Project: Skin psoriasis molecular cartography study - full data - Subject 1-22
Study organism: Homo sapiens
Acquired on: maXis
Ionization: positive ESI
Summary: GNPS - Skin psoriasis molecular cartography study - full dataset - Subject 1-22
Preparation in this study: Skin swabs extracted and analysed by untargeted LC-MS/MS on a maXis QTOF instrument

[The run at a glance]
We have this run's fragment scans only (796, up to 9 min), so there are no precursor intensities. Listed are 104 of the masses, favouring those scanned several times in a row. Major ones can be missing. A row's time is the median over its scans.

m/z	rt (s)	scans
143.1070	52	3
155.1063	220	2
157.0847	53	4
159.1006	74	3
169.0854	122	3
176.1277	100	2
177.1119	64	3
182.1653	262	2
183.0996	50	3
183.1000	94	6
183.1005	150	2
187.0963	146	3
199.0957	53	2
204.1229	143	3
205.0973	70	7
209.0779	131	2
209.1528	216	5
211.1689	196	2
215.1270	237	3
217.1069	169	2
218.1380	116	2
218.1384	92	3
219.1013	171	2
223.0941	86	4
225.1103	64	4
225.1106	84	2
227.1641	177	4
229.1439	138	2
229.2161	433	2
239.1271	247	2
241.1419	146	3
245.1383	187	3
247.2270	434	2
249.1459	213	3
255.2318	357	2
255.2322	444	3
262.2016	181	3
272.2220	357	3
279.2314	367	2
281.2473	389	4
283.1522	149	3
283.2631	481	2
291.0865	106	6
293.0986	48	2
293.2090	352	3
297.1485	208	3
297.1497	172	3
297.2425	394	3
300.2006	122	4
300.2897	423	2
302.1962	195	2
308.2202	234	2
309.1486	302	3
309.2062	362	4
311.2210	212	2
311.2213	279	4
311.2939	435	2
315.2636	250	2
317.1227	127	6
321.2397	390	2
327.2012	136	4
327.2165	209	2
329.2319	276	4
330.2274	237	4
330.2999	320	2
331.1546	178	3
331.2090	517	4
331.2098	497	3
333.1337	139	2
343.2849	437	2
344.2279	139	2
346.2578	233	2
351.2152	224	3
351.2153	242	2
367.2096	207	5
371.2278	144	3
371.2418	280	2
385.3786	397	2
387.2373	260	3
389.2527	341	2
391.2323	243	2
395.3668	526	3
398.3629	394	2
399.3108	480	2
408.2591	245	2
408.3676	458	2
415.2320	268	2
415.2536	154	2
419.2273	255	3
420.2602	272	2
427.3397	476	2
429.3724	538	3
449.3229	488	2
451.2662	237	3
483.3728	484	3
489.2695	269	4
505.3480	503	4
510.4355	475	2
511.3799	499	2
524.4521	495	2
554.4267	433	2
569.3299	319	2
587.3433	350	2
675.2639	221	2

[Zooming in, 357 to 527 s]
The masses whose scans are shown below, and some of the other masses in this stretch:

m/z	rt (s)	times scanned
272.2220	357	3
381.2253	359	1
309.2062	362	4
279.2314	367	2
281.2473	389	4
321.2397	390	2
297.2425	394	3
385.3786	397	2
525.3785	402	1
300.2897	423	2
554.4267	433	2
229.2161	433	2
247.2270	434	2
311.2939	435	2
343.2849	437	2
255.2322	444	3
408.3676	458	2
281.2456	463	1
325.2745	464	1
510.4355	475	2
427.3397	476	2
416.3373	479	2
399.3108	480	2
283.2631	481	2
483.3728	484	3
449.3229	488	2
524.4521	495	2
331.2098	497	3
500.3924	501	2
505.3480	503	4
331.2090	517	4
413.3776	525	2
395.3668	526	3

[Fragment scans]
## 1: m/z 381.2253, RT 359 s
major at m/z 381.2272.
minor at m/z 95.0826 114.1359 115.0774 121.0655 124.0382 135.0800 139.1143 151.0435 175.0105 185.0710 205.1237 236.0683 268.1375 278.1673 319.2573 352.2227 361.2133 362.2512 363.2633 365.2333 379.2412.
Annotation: By mass alone: 121.0655 C8H9O+.

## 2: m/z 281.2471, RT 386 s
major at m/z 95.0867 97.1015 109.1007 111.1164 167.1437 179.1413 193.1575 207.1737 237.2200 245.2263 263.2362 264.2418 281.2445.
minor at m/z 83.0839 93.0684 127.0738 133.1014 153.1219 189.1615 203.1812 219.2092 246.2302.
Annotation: Composition C18H33O2+; not identified further. Likely class: Fatty Acyls.
Annotated peaks:
97.1015: C7H13+
109.1007: C8H13+
111.1164: C8H15+
133.1014: C10H13+
167.1437: C11H19O+
193.1575: C13H21O+ loss of C5H12O
207.1737: C14H23O+ loss of C4H10O
219.2092: C16H27+ loss of C2H6O2
237.2200: C16H29O+ loss of C2H4O
245.2263: C18H29+ loss of 2 H2O
263.2362: C18H31O+ loss of H2O
281.2445: precursor

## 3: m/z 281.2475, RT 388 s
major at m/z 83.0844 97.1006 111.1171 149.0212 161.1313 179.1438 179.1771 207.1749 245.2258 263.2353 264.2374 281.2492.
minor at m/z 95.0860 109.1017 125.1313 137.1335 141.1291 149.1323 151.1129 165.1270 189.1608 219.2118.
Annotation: Composition C18H33O2+; not identified further. Likely class: Fatty Acyls.
Annotated peaks:
83.0844: C6H11+
95.0860: C7H11+
97.1006: C7H13+
109.1017: C8H13+
111.1171: C8H15+
125.1313: C9H17+
137.1335: C10H17+
149.1323: C11H17+
151.1129: C10H15O+
165.1270: C11H17O+
179.1438: C12H19O+
207.1749: C14H23O+ loss of C4H10O
219.2118: C16H27+ loss of C2H6O2
245.2258: C18H29+ loss of 2 H2O
263.2353: C18H31O+ loss of H2O
281.2492: precursor

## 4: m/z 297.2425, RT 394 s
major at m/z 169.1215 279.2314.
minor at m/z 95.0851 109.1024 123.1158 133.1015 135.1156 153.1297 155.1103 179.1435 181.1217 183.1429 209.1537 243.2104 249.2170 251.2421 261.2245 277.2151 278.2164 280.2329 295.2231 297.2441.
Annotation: Composition C18H33O3+; not identified further.
Annotated peaks:
95.0851: C7H11+
123.1158: C9H15+
133.1015: C10H13+
135.1156: C10H15+
169.1215: C10H17O2+
209.1537: C13H21O2+ loss of C5H12O
279.2314: C18H31O2+ loss of H2O
297.2441: precursor

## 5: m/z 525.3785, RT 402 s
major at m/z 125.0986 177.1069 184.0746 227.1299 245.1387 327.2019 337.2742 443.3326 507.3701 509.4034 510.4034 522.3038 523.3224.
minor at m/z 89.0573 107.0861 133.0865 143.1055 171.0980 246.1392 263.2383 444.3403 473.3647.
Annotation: Neutral losses: H2O to 507.3701. By mass alone: 133.0865 C6H13O3+, 107.0861 C8H11+.

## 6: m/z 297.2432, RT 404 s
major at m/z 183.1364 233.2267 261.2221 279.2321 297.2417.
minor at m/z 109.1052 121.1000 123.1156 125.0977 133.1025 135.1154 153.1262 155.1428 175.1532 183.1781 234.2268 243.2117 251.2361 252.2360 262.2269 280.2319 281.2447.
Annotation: Composition C18H33O3+; not identified further.
Annotated peaks:
121.1000: C9H13+
123.1156: C9H15+
135.1154: C10H15+
153.1262: C10H17O+
155.1428: C10H19O+
183.1364: C11H19O2+
233.2267: C17H29+ loss of CH2O2 + H2O
243.2117: C18H27+ loss of 3 H2O
251.2361: C17H31O+ loss of CH2O2
261.2221: C18H29O+ loss of 2 H2O
279.2321: C18H31O2+ loss of H2O
297.2417: precursor

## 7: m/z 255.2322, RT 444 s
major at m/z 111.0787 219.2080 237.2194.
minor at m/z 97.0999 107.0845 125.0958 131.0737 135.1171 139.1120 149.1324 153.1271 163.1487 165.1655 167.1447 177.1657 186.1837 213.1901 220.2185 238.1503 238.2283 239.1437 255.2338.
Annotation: Composition C16H31O2+; not identified further.
Possible structures for C16H30O2 [M+H]+ (probability):
5-hexadecanolide, CCCCCCCCCCCC1CCCC(=O)O1 (0.20)
other (0.80)
Annotated peaks:
97.0999: C7H13+
107.0845: C8H11+
125.0958: C8H13O+
135.1171: C10H15+
139.1120: C9H15O+
153.1271: C10H17O+
237.2194: C16H29O+ loss of H2O
255.2338: precursor

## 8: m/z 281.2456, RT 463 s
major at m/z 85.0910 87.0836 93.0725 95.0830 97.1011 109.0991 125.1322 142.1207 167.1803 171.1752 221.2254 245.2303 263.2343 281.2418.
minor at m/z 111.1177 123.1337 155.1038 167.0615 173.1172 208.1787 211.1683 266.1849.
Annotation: Ion formula probably C18H33O2+. Much of the strong signal is not assigned to this ion.

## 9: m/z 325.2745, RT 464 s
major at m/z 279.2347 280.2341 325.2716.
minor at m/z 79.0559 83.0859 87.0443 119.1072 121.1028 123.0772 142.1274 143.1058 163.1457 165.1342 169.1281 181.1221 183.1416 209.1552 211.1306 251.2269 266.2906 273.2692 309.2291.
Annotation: Ion formula probably C20H37O3+. A better scan would help confirm this. Much of the strong signal is not assigned to this ion.

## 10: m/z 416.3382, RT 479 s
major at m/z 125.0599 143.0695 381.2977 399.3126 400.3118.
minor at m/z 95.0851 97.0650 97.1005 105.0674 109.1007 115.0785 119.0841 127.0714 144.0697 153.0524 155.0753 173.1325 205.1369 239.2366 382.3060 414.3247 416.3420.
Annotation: C23H46NO5+; most likely C23H42O5 as [M+NH4]+. No structure assigned.
Annotated peaks:
95.0851: C7H11+
97.0650: C6H9O+
97.1005: C7H13+
109.1007: C8H13+
125.0599: C7H9O2+
143.0695: C7H11O3+
173.1325: C13H17+
239.2366: C16H31O+
381.2977: C23H41O4+ loss of H2O + NH3
399.3126: C23H43O5+ loss of NH3

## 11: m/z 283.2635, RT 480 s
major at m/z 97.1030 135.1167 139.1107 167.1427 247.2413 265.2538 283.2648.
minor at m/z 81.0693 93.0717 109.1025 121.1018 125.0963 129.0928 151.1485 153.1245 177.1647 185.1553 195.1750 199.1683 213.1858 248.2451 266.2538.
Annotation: Composition C18H35O2+; not identified further. Likely class: Fatty Acyls.
Possible structures for C18H34O2 [M+H]+ (probability):
5-tetradecyloxolan-2-one, CCCCCCCCCCCCCCC1CCC(=O)O1 (0.10)
other (0.90)
Annotated peaks:
81.0693: C6H9+
121.1018: C9H13+
125.0963: C8H13O+
135.1167: C10H15+
139.1107: C9H15O+
151.1485: C11H19+
167.1427: C11H19O+
195.1750: C13H23O+ loss of C5H12O
199.1683: C12H23O2+ loss of C6H12
213.1858: C13H25O2+ loss of C5H10
247.2413: C18H31+ loss of 2 H2O
265.2538: C18H33O+ loss of H2O
283.2648: precursor

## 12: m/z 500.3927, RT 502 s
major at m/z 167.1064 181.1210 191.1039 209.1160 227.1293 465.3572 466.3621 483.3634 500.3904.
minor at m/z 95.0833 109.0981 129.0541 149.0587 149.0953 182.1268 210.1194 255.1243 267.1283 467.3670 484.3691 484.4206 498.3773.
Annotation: C28H54NO6+; most likely C28H50O6 as [M+NH4]+. No structure assigned.
Annotated peaks:
129.0541: C6H9O3+
149.0587: C9H9O2+
149.0953: C10H13O+
167.1064: C10H15O2+
181.1210: C11H17O2+
209.1160: C12H17O3+
227.1293: C12H19O4+
465.3572: C28H49O5+ loss of H2O + NH3
500.3904: precursor

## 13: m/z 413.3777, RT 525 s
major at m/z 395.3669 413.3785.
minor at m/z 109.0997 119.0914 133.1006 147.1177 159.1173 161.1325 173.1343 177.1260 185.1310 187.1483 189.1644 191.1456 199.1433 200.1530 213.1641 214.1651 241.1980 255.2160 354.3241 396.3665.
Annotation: Composition C29H49O+; not identified further. Likely class: Steroids and steroid derivatives.
Annotated peaks:
133.1006: C10H13+
147.1177: C11H15+
159.1173: C12H15+
161.1325: C12H17+
177.1260: C12H17O+
185.1310: C14H17+
187.1483: C14H19+
189.1644: C14H21+
213.1641: C16H21+
395.3669: C29H47+ loss of H2O
413.3785: precursor

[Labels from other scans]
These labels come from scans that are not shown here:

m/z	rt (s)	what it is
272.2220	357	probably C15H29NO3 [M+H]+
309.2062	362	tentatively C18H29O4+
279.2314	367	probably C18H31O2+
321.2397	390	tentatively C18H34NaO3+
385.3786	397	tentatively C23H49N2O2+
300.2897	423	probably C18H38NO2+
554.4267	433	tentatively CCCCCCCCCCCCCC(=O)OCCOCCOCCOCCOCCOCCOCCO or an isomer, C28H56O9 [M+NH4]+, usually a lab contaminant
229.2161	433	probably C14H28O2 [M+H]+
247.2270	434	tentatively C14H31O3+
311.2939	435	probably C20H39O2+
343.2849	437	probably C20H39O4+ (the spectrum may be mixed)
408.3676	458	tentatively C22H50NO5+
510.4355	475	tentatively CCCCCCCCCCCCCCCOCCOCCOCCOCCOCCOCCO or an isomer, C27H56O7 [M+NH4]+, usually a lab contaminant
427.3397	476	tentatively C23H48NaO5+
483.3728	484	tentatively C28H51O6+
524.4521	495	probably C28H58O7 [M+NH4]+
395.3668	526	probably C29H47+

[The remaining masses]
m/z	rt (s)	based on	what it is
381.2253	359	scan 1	unknown
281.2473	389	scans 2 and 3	C18H33O2+
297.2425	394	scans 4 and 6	C18H33O3+
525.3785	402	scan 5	unknown
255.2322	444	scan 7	C16H31O2+
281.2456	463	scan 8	tentatively C18H33O2+ (the spectrum may be mixed)
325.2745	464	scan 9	tentatively C20H37O3+ (the spectrum may be mixed)
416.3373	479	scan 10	probably C23H42O5 [M+NH4]+
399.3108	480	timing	probably [M+H]+ of the molecule that gives 416.3373 (C23H42O5)
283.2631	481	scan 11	C18H35O2+
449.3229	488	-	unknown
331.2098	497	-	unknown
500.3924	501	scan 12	probably C28H50O6 [M+NH4]+
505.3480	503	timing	probably [M+Na]+ of the molecule that gives 500.3924 (C28H50O6)
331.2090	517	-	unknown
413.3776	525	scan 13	C29H49O+

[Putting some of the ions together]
- At 479 s, 2 masses probably come from one molecule, C23H42O5: 416.3373 [M+NH4]+ and 399.3108 [M+H]+.
- At 501 s, 2 masses probably come from one molecule, C28H50O6: 500.3924 [M+NH4]+ and 505.3480 [M+Na]+.